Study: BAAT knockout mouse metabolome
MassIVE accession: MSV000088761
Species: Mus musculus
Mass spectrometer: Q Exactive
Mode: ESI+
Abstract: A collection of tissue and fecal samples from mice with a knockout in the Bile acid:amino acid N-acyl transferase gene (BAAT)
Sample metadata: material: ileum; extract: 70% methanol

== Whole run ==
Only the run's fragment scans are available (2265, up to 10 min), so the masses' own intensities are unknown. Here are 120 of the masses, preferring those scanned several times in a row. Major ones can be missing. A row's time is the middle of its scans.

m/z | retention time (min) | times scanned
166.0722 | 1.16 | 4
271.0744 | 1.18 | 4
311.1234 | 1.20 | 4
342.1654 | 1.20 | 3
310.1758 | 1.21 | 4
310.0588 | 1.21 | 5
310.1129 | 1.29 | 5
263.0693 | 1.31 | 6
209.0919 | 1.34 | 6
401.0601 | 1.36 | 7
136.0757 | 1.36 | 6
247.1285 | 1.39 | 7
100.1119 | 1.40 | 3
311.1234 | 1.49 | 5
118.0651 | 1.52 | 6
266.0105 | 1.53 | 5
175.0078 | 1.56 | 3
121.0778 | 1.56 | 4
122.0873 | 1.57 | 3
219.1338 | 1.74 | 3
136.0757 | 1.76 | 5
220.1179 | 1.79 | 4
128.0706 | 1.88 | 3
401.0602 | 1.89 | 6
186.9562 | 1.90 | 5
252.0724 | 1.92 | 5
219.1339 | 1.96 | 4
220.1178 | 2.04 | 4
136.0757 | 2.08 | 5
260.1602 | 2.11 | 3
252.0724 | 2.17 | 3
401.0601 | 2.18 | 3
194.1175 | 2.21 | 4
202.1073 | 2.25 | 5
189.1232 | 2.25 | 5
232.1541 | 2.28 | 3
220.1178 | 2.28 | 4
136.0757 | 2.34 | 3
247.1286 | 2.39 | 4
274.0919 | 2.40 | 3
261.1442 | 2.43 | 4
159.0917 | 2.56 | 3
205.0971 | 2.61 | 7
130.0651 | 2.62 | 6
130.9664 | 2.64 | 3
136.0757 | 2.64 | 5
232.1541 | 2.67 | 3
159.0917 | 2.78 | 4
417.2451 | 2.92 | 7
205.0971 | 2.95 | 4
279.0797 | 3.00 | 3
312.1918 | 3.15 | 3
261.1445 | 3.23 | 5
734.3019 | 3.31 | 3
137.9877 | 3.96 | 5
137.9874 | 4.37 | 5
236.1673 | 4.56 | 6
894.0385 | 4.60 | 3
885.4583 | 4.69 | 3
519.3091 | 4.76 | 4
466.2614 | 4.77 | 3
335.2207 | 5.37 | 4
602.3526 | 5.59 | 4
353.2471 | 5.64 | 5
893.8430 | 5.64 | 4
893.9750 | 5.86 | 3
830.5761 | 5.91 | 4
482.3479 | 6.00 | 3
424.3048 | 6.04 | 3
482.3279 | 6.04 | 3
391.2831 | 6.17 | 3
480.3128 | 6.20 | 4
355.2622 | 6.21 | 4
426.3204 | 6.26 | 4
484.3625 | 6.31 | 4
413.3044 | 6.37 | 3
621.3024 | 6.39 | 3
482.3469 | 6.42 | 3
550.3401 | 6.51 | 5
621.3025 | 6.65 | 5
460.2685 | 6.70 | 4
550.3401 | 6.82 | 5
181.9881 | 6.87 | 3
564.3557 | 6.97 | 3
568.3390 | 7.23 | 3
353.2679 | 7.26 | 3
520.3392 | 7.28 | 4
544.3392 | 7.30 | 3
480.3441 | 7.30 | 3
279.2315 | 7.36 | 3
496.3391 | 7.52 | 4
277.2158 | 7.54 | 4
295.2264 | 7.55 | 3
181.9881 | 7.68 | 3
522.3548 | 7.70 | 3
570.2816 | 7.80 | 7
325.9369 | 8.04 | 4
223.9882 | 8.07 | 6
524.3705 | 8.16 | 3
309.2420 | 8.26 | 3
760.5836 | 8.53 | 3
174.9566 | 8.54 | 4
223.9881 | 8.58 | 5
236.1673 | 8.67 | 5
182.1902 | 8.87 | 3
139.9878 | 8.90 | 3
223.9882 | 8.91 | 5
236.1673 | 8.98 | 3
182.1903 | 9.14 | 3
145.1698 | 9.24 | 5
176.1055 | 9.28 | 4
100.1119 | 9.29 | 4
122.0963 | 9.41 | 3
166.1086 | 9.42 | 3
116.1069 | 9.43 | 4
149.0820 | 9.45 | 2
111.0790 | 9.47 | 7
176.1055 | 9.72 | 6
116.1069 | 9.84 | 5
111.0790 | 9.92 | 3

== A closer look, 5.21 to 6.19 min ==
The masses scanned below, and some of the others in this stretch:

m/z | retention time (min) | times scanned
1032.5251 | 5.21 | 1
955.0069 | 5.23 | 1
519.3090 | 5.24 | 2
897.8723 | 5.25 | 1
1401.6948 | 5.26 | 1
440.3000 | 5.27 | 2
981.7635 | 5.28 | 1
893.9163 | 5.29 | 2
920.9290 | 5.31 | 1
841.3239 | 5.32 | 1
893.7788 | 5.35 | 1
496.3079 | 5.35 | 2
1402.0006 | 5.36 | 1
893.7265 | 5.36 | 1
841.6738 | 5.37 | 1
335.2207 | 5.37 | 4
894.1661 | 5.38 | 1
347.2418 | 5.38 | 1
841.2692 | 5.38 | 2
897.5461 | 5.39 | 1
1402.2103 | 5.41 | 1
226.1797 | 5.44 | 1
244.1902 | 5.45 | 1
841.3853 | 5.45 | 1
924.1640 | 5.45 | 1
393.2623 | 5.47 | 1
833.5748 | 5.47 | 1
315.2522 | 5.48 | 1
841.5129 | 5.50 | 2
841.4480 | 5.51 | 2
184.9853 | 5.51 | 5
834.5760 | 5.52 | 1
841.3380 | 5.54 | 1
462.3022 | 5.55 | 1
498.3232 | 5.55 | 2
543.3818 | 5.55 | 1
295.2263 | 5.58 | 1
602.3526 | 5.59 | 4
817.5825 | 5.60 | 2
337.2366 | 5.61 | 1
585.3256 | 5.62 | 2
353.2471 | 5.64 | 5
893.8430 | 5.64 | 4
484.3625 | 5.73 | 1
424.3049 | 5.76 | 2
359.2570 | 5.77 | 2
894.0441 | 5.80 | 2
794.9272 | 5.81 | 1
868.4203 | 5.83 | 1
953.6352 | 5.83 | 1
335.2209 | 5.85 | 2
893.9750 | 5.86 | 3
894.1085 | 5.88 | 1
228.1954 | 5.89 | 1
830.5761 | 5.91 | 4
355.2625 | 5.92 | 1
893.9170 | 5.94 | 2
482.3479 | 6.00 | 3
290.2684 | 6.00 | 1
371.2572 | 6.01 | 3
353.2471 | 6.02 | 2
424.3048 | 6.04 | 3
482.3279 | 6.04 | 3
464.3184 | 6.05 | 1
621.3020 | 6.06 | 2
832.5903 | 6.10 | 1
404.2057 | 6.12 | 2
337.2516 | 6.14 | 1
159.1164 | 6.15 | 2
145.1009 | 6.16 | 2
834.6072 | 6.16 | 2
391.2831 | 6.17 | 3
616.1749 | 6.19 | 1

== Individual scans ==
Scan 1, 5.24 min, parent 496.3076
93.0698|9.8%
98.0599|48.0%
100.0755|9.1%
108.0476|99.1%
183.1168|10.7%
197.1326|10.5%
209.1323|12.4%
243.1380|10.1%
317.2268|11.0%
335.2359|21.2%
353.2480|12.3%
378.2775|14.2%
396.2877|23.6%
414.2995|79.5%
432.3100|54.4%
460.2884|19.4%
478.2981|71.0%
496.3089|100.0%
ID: Ion C27H46NO5S+, likely [M+H]+ of C27H45NO5S; structure open. Class: Steroids and steroid derivatives.
Peaks:
  93.0698 C7H9+
  98.0599 C5H8NO+
  100.0755 C5H10NO+
  108.0476 C3H10NOS+
  183.1168 C14H15+
  197.1326 C15H17+
  209.1323 C16H17+
  243.1380 C16H19O2+
  317.2268 C24H29+
  335.2359 C24H31O+
  353.2480 C24H33O2+
  378.2775 C26H36NO+
  396.2877 C26H38NO2+
  414.2995 C26H40NO3+
  432.3100 C26H42NO4+ loss of CH4OS
  460.2884 C27H42NO3S+ loss of 2 H2O
  478.2981 C27H44NO4S+ loss of H2O
  496.3089 C27H46NO5S+ (precursor)

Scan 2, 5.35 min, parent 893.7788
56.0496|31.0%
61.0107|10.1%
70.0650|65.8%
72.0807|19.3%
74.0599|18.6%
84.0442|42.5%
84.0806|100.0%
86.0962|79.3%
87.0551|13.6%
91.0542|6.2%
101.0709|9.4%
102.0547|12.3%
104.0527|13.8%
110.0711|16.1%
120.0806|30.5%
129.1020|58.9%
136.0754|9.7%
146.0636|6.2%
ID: Fragments with one fitting formula: 136.0754 C8H10NO+, 129.1020 C6H13N2O+, 120.0806 C8H10N+, 110.0711 C5H8N3+, 102.0547 C4H8NO2+, 101.0709 C4H9N2O+, 91.0542 C7H7+, 87.0551 C3H7N2O+, 86.0962 C5H12N+, 84.0806 C5H10N+, 84.0442 C4H6NO+, 74.0599 C3H8NO+, 72.0807 C4H10N+, 70.0650 C4H8N+, 56.0496 C3H6N+. Often a marker: 120.0806 (phenylalanine immonium), 110.0711 (histidine immonium), 86.0962 (leucine or isoleucine immonium); isomers are possible. No formula scored well. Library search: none.

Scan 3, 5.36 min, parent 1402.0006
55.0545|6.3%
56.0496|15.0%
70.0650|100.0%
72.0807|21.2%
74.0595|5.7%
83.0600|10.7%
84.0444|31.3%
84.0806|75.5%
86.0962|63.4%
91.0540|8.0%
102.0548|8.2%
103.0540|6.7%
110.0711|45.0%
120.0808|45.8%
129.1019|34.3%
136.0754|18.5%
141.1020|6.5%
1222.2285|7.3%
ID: Fragments with one fitting formula: 141.1020 C7H13N2O+, 136.0754 C8H10NO+, 129.1019 C6H13N2O+, 120.0808 C8H10N+, 110.0711 C5H8N3+, 103.0540 C8H7+, 102.0548 C4H8NO2+, 91.0540 C7H7+, 86.0962 C5H12N+, 84.0806 C5H10N+, 84.0444 C4H6NO+, 83.0600 C4H7N2+, 74.0595 C3H8NO+, 72.0807 C4H10N+, 70.0650 C4H8N+, 56.0496 C3H6N+, 55.0545 C4H7+. Often a marker: 136.0754 (tyrosine immonium), 120.0808 (phenylalanine immonium), 110.0711 (histidine immonium); isomers are possible. No formula scored well. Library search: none.

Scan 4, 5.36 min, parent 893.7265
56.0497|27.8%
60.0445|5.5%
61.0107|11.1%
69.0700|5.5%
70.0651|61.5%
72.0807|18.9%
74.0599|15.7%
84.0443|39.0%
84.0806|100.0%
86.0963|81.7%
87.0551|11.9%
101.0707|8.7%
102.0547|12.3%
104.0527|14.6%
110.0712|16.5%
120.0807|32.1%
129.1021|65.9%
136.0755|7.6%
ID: Fragments with one fitting formula: 136.0755 C8H10NO+, 129.1021 C6H13N2O+, 120.0807 C8H10N+, 110.0712 C5H8N3+, 102.0547 C4H8NO2+, 101.0707 C4H9N2O+, 87.0551 C3H7N2O+, 86.0963 C5H12N+, 84.0806 C5H10N+, 84.0443 C4H6NO+, 74.0599 C3H8NO+, 72.0807 C4H10N+, 70.0651 C4H8N+, 69.0700 C5H9+, 60.0445 C2H6NO+, 56.0497 C3H6N+. Often a marker: 120.0807 (phenylalanine immonium), 110.0712 (histidine immonium), 86.0963 (leucine or isoleucine immonium); isomers are possible. No formula scored well. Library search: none.

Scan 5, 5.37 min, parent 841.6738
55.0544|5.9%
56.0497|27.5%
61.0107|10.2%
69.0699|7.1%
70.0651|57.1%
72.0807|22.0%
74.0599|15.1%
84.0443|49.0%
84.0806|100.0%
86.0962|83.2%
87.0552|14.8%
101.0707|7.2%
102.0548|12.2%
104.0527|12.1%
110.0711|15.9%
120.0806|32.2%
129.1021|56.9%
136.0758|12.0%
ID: Fragments with one fitting formula: 136.0758 C8H10NO+, 129.1021 C6H13N2O+, 120.0806 C8H10N+, 110.0711 C5H8N3+, 102.0548 C4H8NO2+, 101.0707 C4H9N2O+, 87.0552 C3H7N2O+, 86.0962 C5H12N+, 84.0806 C5H10N+, 84.0443 C4H6NO+, 74.0599 C3H8NO+, 72.0807 C4H10N+, 70.0651 C4H8N+, 69.0699 C5H9+, 56.0497 C3H6N+, 55.0544 C4H7+. Often a marker: 120.0806 (phenylalanine immonium), 110.0711 (histidine immonium), 86.0962 (leucine or isoleucine immonium); isomers are possible. No formula scored well. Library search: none.

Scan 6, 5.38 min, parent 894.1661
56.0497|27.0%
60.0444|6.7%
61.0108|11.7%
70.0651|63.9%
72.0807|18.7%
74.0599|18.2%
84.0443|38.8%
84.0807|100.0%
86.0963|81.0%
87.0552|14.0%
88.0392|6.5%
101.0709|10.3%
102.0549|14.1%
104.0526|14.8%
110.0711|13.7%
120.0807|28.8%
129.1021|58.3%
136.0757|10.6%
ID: Fragments with one fitting formula: 136.0757 C8H10NO+, 129.1021 C6H13N2O+, 120.0807 C8H10N+, 110.0711 C5H8N3+, 102.0549 C4H8NO2+, 101.0709 C4H9N2O+, 88.0392 C3H6NO2+, 87.0552 C3H7N2O+, 86.0963 C5H12N+, 84.0807 C5H10N+, 84.0443 C4H6NO+, 74.0599 C3H8NO+, 72.0807 C4H10N+, 70.0651 C4H8N+, 60.0444 C2H6NO+, 56.0497 C3H6N+. Often a marker: 120.0807 (phenylalanine immonium), 86.0963 (leucine or isoleucine immonium), 84.0807 (lysine or pipecolate immonium); isomers are possible. No formula scored well. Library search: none.

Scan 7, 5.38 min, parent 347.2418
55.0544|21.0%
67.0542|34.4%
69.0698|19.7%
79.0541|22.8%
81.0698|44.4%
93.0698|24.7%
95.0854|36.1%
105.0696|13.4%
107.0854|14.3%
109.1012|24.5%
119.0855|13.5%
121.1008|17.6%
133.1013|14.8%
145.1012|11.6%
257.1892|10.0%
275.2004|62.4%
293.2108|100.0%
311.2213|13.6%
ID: Ion C18H35O6+, likely [M+H]+ of C18H34O6; structure open. Class: Fatty Acyls.
Peaks:
  55.0544 C4H7+
  67.0542 C5H7+
  69.0698 C5H9+
  79.0541 C6H7+
  81.0698 C6H9+
  93.0698 C7H9+
  95.0854 C7H11+
  105.0696 C8H9+
  107.0854 C8H11+
  109.1012 C8H13+
  119.0855 C9H11+
  121.1008 C9H13+
  133.1013 C10H13+
  145.1012 C11H13+
  257.1892 C18H25O+
  275.2004 C18H27O2+
  293.2108 C18H29O3+ loss of 3 H2O
  311.2213 C18H31O4+ loss of 2 H2O

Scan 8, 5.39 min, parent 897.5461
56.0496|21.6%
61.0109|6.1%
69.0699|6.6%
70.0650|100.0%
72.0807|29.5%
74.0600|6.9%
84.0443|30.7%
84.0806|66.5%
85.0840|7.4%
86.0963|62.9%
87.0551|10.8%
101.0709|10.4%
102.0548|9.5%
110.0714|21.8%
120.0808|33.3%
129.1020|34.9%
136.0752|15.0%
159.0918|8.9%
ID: Fragments with one fitting formula: 159.0918 C10H11N2+, 136.0752 C8H10NO+, 129.1020 C6H13N2O+, 120.0808 C8H10N+, 110.0714 C5H8N3+, 102.0548 C4H8NO2+, 101.0709 C4H9N2O+, 87.0551 C3H7N2O+, 86.0963 C5H12N+, 84.0806 C5H10N+, 84.0443 C4H6NO+, 74.0600 C3H8NO+, 72.0807 C4H10N+, 70.0650 C4H8N+, 69.0699 C5H9+, 56.0496 C3H6N+. Often a marker: 136.0752 (tyrosine immonium), 120.0808 (phenylalanine immonium), 110.0714 (histidine immonium); isomers are possible. No formula scored well. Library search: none.

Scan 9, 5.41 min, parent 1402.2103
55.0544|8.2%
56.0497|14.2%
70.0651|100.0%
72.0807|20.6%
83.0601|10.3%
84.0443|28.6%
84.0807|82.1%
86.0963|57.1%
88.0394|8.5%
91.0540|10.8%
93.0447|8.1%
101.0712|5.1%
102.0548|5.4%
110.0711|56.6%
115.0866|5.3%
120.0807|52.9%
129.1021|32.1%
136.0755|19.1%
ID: Fragments with one fitting formula: 136.0755 C8H10NO+, 129.1021 C6H13N2O+, 120.0807 C8H10N+, 115.0866 C5H11N2O+, 110.0711 C5H8N3+, 102.0548 C4H8NO2+, 101.0712 C4H9N2O+, 93.0447 C5H5N2+, 91.0540 C7H7+, 88.0394 C3H6NO2+, 86.0963 C5H12N+, 84.0807 C5H10N+, 84.0443 C4H6NO+, 83.0601 C4H7N2+, 72.0807 C4H10N+, 70.0651 C4H8N+, 56.0497 C3H6N+, 55.0544 C4H7+. Often a marker: 136.0755 (tyrosine immonium), 120.0807 (phenylalanine immonium), 110.0711 (histidine immonium); isomers are possible. No formula scored well. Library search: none.

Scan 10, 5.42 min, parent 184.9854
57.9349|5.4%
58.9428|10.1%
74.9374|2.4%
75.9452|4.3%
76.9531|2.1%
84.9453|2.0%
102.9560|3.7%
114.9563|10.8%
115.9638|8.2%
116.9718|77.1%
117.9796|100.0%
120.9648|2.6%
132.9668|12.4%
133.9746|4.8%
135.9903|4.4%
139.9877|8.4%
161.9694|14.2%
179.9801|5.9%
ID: Likely inorganic or metal-containing ion.

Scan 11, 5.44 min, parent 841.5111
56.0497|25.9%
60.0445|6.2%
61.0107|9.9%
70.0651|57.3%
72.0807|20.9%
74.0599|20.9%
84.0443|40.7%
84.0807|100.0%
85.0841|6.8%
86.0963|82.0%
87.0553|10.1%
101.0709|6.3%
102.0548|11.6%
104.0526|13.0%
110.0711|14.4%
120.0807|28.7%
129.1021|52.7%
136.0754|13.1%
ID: Fragments with one fitting formula: 136.0754 C8H10NO+, 129.1021 C6H13N2O+, 120.0807 C8H10N+, 110.0711 C5H8N3+, 102.0548 C4H8NO2+, 101.0709 C4H9N2O+, 87.0553 C3H7N2O+, 86.0963 C5H12N+, 84.0807 C5H10N+, 84.0443 C4H6NO+, 74.0599 C3H8NO+, 72.0807 C4H10N+, 70.0651 C4H8N+, 60.0445 C2H6NO+, 56.0497 C3H6N+. Often a marker: 120.0807 (phenylalanine immonium), 86.0963 (leucine or isoleucine immonium), 84.0807 (lysine or pipecolate immonium); isomers are possible. No formula scored well. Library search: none.

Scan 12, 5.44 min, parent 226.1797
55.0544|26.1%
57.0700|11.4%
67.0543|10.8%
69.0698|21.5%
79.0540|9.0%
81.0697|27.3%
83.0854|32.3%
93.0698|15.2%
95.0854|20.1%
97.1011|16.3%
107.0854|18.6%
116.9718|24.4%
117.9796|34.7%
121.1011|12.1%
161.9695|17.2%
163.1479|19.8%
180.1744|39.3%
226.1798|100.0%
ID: Best ion formula, uncertain: C13H24NO2+.
Candidates for C13H25NO3 [M+H-H2O]+, with the chance of each:
  13-amino-13-oxotridecanoic acid, NC(=O)CCCCCCCCCCCC(=O)O (in silico): 0.11
  not listed: 0.89
Peaks:
  55.0544 C4H7+ loss of C9H17NO2
  57.0700 C4H9+ loss of C9H15NO2
  67.0543 C5H7+ loss of C8H17NO2
  69.0698 C5H9+ loss of C8H15NO2
  79.0540 C6H7+ loss of C7H17NO2
  81.0697 C6H9+ loss of C7H15NO2
  83.0854 C6H11+ loss of C7H13NO2
  93.0698 C7H9+ loss of C6H15NO2
  95.0854 C7H11+ loss of C6H13NO2
  97.1011 C7H13+ loss of C6H11NO2
  107.0854 C8H11+ loss of C5H13NO2
  121.1011 C9H13+ loss of C4H11NO2
  163.1479 C12H19+ loss of CH5NO2
  180.1744 C12H22N+ loss of CH2O2
  226.1798 C13H24NO2+ (precursor)

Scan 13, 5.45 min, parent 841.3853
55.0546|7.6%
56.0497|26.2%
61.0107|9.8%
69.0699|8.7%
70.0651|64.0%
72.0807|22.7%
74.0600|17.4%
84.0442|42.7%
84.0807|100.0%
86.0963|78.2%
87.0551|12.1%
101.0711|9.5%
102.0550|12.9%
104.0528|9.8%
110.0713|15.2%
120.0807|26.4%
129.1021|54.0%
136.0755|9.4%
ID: Fragments with one fitting formula: 136.0755 C8H10NO+, 129.1021 C6H13N2O+, 120.0807 C8H10N+, 110.0713 C5H8N3+, 102.0550 C4H8NO2+, 101.0711 C4H9N2O+, 87.0551 C3H7N2O+, 86.0963 C5H12N+, 84.0807 C5H10N+, 84.0442 C4H6NO+, 74.0600 C3H8NO+, 72.0807 C4H10N+, 70.0651 C4H8N+, 69.0699 C5H9+, 56.0497 C3H6N+, 55.0546 C4H7+. Often a marker: 120.0807 (phenylalanine immonium), 110.0713 (histidine immonium), 86.0963 (leucine or isoleucine immonium); isomers are possible. No formula scored well. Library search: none.

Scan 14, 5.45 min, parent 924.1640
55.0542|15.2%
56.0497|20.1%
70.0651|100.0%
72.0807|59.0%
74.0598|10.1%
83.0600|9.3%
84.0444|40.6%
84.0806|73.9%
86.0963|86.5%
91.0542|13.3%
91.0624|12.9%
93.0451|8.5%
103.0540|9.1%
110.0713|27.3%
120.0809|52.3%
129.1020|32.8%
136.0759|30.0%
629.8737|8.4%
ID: Fragments with one fitting formula: 136.0759 C8H10NO+, 129.1020 C6H13N2O+, 120.0809 C8H10N+, 110.0713 C5H8N3+, 103.0540 C8H7+, 93.0451 C5H5N2+, 91.0542 C7H7+, 86.0963 C5H12N+, 84.0806 C5H10N+, 84.0444 C4H6NO+, 83.0600 C4H7N2+, 74.0598 C3H8NO+, 72.0807 C4H10N+, 70.0651 C4H8N+, 56.0497 C3H6N+, 55.0542 C4H7+. Often a marker: 136.0759 (tyrosine immonium), 120.0809 (phenylalanine immonium), 110.0713 (histidine immonium); isomers are possible. No formula scored well. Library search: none.

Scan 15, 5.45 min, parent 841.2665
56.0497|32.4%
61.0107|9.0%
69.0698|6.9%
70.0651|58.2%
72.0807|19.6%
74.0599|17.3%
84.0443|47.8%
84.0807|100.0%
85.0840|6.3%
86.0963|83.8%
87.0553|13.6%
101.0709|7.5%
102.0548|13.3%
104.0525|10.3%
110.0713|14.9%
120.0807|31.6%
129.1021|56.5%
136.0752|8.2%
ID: Fragments with one fitting formula: 129.1021 C6H13N2O+, 120.0807 C8H10N+, 110.0713 C5H8N3+, 102.0548 C4H8NO2+, 101.0709 C4H9N2O+, 87.0553 C3H7N2O+, 86.0963 C5H12N+, 84.0807 C5H10N+, 84.0443 C4H6NO+, 74.0599 C3H8NO+, 72.0807 C4H10N+, 70.0651 C4H8N+, 69.0698 C5H9+, 56.0497 C3H6N+. Often a marker: 120.0807 (phenylalanine immonium), 86.0963 (leucine or isoleucine immonium), 84.0807 (lysine or pipecolate immonium); isomers are possible. No formula scored well. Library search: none.

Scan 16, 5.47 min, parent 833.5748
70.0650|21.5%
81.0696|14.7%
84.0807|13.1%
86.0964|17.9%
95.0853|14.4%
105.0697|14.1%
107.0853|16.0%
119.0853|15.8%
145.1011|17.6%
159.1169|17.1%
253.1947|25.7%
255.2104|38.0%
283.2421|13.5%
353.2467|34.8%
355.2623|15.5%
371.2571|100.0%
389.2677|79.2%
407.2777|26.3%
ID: Fragments with one fitting formula: 159.1169 C12H15+, 145.1011 C11H13+, 119.0853 C9H11+, 107.0853 C8H11+, 105.0697 C8H9+, 95.0853 C7H11+, 86.0964 C5H12N+, 84.0807 C5H10N+, 81.0696 C6H9+, 70.0650 C4H8N+. Often a marker: 86.0964 (leucine or isoleucine immonium), 70.0650 (proline immonium); isomers are possible. No formula scored well. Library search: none.

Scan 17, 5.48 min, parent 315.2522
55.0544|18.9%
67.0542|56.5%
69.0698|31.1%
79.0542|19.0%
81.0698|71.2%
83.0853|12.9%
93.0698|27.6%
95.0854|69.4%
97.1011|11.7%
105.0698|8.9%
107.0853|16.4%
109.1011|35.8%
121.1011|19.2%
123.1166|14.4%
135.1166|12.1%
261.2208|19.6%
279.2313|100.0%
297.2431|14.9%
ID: A weak lead: FA 18:1;O2, C18H34O4, [M+H]+.
Peaks:
  55.0544 C4H7+
  67.0542 C5H7+
  69.0698 C5H9+
  79.0542 C6H7+
  81.0698 C6H9+
  83.0853 C6H11+
  93.0698 C7H9+
  95.0854 C7H11+
  97.1011 C7H13+
  105.0698 C8H9+
  107.0853 C8H11+
  109.1011 C8H13+
  121.1011 C9H13+
  123.1166 C9H15+ loss of C9H20O4
  135.1166 C10H15+
  261.2208 C18H29O+ loss of 3 H2O
  279.2313 C18H31O2+ loss of 2 H2O
  297.2431 C18H33O3+ loss of H2O

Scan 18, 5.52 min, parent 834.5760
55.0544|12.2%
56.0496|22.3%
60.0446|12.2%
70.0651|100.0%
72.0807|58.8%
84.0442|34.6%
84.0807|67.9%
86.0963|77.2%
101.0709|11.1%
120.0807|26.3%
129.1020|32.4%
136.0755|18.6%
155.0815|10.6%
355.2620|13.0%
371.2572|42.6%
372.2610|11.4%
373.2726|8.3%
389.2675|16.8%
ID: Fragments with one fitting formula: 155.0815 C7H11N2O2+, 136.0755 C8H10NO+, 129.1020 C6H13N2O+, 120.0807 C8H10N+, 101.0709 C4H9N2O+, 86.0963 C5H12N+, 84.0807 C5H10N+, 84.0442 C4H6NO+, 72.0807 C4H10N+, 70.0651 C4H8N+, 60.0446 C2H6NO+, 56.0496 C3H6N+, 55.0544 C4H7+. Often a marker: 136.0755 (tyrosine immonium), 120.0807 (phenylalanine immonium), 86.0963 (leucine or isoleucine immonium); isomers are possible. No formula scored well. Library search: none.

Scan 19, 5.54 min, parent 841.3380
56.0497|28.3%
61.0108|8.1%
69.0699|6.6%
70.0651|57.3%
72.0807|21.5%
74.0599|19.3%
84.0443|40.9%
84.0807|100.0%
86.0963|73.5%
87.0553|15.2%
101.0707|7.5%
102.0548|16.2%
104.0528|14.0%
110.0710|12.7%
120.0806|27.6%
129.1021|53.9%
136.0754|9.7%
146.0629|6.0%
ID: Fragments with one fitting formula: 136.0754 C8H10NO+, 129.1021 C6H13N2O+, 120.0806 C8H10N+, 110.0710 C5H8N3+, 102.0548 C4H8NO2+, 101.0707 C4H9N2O+, 87.0553 C3H7N2O+, 86.0963 C5H12N+, 84.0807 C5H10N+, 84.0443 C4H6NO+, 74.0599 C3H8NO+, 72.0807 C4H10N+, 70.0651 C4H8N+, 69.0699 C5H9+, 56.0497 C3H6N+. Often a marker: 120.0806 (phenylalanine immonium), 86.0963 (leucine or isoleucine immonium), 84.0807 (lysine or pipecolate immonium); isomers are possible. No formula scored well. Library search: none.

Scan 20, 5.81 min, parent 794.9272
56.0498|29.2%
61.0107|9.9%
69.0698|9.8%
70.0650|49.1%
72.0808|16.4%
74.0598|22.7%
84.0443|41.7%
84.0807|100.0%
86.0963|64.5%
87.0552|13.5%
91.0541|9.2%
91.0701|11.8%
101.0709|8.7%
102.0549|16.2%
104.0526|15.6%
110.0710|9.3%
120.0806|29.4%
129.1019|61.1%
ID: Fragments with one fitting formula: 129.1019 C6H13N2O+, 120.0806 C8H10N+, 110.0710 C5H8N3+, 102.0549 C4H8NO2+, 101.0709 C4H9N2O+, 91.0541 C7H7+, 87.0552 C3H7N2O+, 86.0963 C5H12N+, 84.0807 C5H10N+, 84.0443 C4H6NO+, 74.0598 C3H8NO+, 72.0808 C4H10N+, 70.0650 C4H8N+, 69.0698 C5H9+, 56.0498 C3H6N+. Often a marker: 120.0806 (phenylalanine immonium), 86.0963 (leucine or isoleucine immonium), 84.0807 (lysine or pipecolate immonium); isomers are possible. No formula scored well. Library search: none.

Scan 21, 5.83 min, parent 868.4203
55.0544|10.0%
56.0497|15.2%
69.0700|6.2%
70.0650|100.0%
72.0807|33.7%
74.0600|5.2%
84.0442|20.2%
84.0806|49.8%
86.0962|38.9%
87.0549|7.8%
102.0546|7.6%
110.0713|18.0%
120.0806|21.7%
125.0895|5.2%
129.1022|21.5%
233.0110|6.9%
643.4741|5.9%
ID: Fragments with one fitting formula: 129.1022 C6H13N2O+, 120.0806 C8H10N+, 110.0713 C5H8N3+, 102.0546 C4H8NO2+, 87.0549 C3H7N2O+, 86.0962 C5H12N+, 84.0806 C5H10N+, 84.0442 C4H6NO+, 74.0600 C3H8NO+, 72.0807 C4H10N+, 70.0650 C4H8N+, 69.0700 C5H9+, 56.0497 C3H6N+, 55.0544 C4H7+. Often a marker: 120.0806 (phenylalanine immonium), 110.0713 (histidine immonium), 86.0962 (leucine or isoleucine immonium); isomers are possible. No formula scored well. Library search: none.

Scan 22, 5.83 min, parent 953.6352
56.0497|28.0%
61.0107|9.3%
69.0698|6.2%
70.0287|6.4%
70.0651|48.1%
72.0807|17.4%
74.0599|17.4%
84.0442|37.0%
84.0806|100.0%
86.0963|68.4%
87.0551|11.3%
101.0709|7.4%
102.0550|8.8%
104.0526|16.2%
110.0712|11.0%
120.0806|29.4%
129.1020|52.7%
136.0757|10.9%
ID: Fragments with one fitting formula: 136.0757 C8H10NO+, 129.1020 C6H13N2O+, 120.0806 C8H10N+, 110.0712 C5H8N3+, 102.0550 C4H8NO2+, 101.0709 C4H9N2O+, 87.0551 C3H7N2O+, 86.0963 C5H12N+, 84.0806 C5H10N+, 84.0442 C4H6NO+, 74.0599 C3H8NO+, 72.0807 C4H10N+, 70.0651 C4H8N+, 70.0287 C3H4NO+, 69.0698 C5H9+, 56.0497 C3H6N+. Often a marker: 120.0806 (phenylalanine immonium), 86.0963 (leucine or isoleucine immonium), 84.0806 (lysine or pipecolate immonium); isomers are possible. No formula scored well. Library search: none.

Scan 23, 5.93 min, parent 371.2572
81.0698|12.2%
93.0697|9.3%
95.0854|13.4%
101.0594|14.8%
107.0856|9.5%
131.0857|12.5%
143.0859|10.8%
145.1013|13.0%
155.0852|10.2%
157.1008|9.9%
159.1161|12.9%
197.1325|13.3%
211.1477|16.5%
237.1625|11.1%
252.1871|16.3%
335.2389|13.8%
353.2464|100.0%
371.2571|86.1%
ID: Ion formula C24H35O3+; adduct and structure open. Class: Steroids and steroid derivatives. Possibly formed in the source.
Peaks:
  81.0698 C6H9+
  93.0697 C7H9+
  95.0854 C7H11+
  101.0594 C5H9O2+
  107.0856 C8H11+
  131.0857 C10H11+
  143.0859 C11H11+
  145.1013 C11H13+
  155.0852 C12H11+
  157.1008 C12H13+
  159.1161 C12H15+
  197.1325 C15H17+ loss of C9H18O3
  211.1477 C16H19+ loss of C8H16O3
  252.1871 C19H24+•
  353.2464 C24H33O2+ loss of H2O
  371.2571 C24H35O3+ (precursor)

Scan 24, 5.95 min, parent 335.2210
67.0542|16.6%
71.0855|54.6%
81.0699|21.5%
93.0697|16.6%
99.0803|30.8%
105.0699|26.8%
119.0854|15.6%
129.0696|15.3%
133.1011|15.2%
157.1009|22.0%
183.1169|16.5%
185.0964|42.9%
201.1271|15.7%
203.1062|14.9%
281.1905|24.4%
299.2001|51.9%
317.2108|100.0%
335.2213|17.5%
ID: Ion formula C20H31O4+; adduct and structure open.
Candidates, with the chance of each:
  13,14-dihydro-15-keto Prostaglandin E2, CCCCCC(=O)CCC1C(O)CC(=O)C1CC=CCCCC(=O)O as [M+H-H2O]+: 0.43
  13,14-dihydro-15-keto Prostaglandin J2, CCCCCC(=O)CCC1C(=O)C=CC1CC=CCCCC(=O)O as [M+H]+: 0.09
  not listed: 0.48
Peaks:
  67.0542 C5H7+
  71.0855 C5H11+
  81.0699 C6H9+
  93.0697 C7H9+
  99.0803 C6H11O+
  105.0699 C8H9+
  119.0854 C9H11+
  129.0696 C10H9+
  133.1011 C10H13+
  157.1009 C12H13+ loss of C8H18O4
  183.1169 C14H15+
  201.1271 C14H17O+ loss of C6H14O3
  203.1062 C13H15O2+ loss of C7H16O2
  281.1905 C20H25O+ loss of 3 H2O
  299.2001 C20H27O2+ loss of 2 H2O
  317.2108 C20H29O3+ loss of H2O
  335.2213 C20H31O4+ (precursor)

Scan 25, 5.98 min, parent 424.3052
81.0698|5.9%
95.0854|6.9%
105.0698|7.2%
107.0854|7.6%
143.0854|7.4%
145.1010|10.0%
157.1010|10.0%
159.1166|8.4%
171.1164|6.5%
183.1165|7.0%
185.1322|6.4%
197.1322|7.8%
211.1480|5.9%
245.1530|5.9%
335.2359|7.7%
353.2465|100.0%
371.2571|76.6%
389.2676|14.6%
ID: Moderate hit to 3-Dehydrocholic acid, CC(CCC(=O)O)C1CCC2C3C(O)CC4CC(=O)CCC4(C)C3CC(O)C12C; C24H38O5 as [M+NH4]+. The formula is firmer than the structure. (Steroids and steroid derivatives).
Peaks:
  81.0698 C6H9+
  95.0854 C7H11+
  105.0698 C8H9+
  107.0854 C8H11+
  143.0854 C11H11+
  145.1010 C11H13+
  157.1010 C12H13+
  159.1166 C12H15+
  171.1164 C13H15+
  183.1165 C14H15+
  185.1322 C14H17+
  197.1322 C15H17+
  211.1480 C16H19+
  335.2359 C24H31O+
  353.2465 C24H33O2+
  371.2571 C24H35O3+ loss of 2 H2O + NH3

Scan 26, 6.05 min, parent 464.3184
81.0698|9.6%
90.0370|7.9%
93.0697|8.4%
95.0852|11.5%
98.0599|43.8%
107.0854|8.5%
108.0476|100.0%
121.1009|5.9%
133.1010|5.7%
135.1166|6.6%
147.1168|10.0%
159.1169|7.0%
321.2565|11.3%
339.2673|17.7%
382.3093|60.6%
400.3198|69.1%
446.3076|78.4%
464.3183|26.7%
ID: Best ion formula, uncertain: C27H46NO3S+.
Peaks:
  81.0698 C6H9+
  90.0370 C3H8NS+
  93.0697 C7H9+
  95.0852 C7H11+
  98.0599 C5H8NO+
  107.0854 C8H11+
  108.0476 C3H10NOS+
  121.1009 C9H13+
  133.1010 C10H13+
  135.1166 C10H15+
  147.1168 C11H15+
  159.1169 C12H15+
  321.2565 C24H33+
  339.2673 C24H35O+
  382.3093 C26H40NO+
  400.3198 C26H42NO2+ loss of CH4OS
  446.3076 C27H44NO2S+ loss of H2O
  464.3183 C27H46NO3S+ (precursor)

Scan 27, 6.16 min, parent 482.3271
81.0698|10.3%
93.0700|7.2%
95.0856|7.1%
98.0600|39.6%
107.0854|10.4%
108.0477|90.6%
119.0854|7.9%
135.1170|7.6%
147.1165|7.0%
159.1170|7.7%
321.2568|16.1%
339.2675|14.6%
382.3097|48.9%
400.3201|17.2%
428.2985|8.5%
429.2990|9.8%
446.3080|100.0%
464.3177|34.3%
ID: Level 3: related to the [M+H]+ ion of a known compound, CC(CCC(=O)O)C1CCC2C3C(O)CC4CC(N(C)CCS(=O)(=O)O)CCC4(C)C3CCC12C, with -O2 (-31.9898 Da). That gives C27H47NO4S ([M+H]+). The formula is firmer than the structure.
Peaks:
  81.0698 C6H9+
  93.0700 C7H9+
  95.0856 C7H11+
  107.0854 C8H11+
  108.0477 C3H10NOS+
  119.0854 C9H11+
  135.1170 C10H15+
  147.1165 C11H15+
  159.1170 C12H15+
  321.2568 C24H33+
  339.2675 C24H35O+
  428.2985 C27H42NOS+ loss of 3 H2O
  446.3080 C27H44NO2S+ loss of 2 H2O
  464.3177 C27H46NO3S+ loss of H2O

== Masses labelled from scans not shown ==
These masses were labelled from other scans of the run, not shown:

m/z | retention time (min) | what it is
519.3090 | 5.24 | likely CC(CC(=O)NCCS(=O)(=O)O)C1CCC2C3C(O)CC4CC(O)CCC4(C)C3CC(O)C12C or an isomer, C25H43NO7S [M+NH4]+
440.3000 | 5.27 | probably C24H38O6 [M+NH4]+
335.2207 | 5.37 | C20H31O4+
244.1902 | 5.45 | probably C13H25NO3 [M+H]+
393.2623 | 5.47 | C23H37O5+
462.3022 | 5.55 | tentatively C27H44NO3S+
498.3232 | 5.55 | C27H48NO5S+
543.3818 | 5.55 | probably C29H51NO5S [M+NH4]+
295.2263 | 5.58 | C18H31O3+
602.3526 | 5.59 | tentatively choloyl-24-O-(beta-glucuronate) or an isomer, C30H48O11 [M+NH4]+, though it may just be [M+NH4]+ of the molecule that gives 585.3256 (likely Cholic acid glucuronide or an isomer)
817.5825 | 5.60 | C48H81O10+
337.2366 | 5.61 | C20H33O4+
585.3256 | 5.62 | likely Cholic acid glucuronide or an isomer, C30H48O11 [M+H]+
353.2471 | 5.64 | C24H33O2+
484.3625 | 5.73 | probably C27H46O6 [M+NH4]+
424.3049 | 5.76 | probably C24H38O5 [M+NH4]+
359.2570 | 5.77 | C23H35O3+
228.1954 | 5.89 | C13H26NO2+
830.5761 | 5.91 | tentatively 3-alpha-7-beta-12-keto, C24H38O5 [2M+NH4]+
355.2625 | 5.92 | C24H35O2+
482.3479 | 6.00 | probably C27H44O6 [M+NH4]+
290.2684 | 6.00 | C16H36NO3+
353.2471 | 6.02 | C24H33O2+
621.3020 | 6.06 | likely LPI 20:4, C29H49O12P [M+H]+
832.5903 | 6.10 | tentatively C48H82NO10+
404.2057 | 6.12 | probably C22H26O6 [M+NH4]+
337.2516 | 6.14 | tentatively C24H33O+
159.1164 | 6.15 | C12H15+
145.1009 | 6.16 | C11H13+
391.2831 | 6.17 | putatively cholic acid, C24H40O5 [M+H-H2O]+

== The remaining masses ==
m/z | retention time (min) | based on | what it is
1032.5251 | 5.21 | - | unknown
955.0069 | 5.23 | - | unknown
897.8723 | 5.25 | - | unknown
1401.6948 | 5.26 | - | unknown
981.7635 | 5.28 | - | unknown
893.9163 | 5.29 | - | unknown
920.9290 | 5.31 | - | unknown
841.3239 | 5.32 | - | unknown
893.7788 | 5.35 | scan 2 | unknown
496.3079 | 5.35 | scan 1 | probably C27H45NO5S [M+H]+
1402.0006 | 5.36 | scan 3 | unknown
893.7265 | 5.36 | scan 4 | unknown
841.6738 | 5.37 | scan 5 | unknown
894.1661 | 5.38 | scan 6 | unknown
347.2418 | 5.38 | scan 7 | probably C18H34O6 [M+H]+
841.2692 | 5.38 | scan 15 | unknown
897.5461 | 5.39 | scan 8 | unknown
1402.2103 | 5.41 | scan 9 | unknown
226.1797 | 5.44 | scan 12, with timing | probably [M+H-H2O]+ of the molecule that gives 244.1902 (C13H25NO3)
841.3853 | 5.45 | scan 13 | unknown
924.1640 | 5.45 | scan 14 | unknown
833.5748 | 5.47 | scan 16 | unknown
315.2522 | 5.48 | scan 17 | tentatively FA 18:1;O2, C18H34O4 [M+H]+
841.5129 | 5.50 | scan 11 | unknown
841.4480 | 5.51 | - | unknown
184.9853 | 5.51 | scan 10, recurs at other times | probably an inorganic or metal-containing ion (perhaps background, or a peak's tail)
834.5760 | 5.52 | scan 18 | unknown
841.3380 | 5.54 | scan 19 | unknown
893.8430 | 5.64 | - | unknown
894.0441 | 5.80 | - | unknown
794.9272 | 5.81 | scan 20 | unknown
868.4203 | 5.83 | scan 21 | unknown
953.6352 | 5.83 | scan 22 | unknown
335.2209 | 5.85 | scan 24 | C20H31O4+
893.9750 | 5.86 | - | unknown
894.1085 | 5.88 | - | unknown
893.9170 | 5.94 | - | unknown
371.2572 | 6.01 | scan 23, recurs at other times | C24H35O3+ (perhaps background, or a peak's tail)
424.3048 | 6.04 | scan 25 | tentatively 3-Dehydrocholic acid or an isomer, C24H38O5 [M+NH4]+
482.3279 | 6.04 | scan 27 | probably C27H47NO4S [M+H]+
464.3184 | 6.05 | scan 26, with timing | probably [M+H-H2O]+ of the molecule that gives 482.3279 (C27H47NO4S)
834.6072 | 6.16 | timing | probably [2M+NH4]+ of the molecule that gives 391.2831 (putatively cholic acid)
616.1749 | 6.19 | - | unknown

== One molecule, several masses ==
- At 5.45 min, 2 masses probably come from one molecule, C13H25NO3: 244.1902 [M+H]+ and 226.1797 [M+H-H2O]+.
- At 6.04 min, 2 masses probably come from one molecule, C27H47NO4S: 482.3279 [M+H]+ and 464.3184 [M+H-H2O]+.
- At 6.17 min, 2 masses probably come from one molecule, putatively cholic acid (C24H40O5): 391.2831 [M+H-H2O]+ and 834.6072 [2M+NH4]+.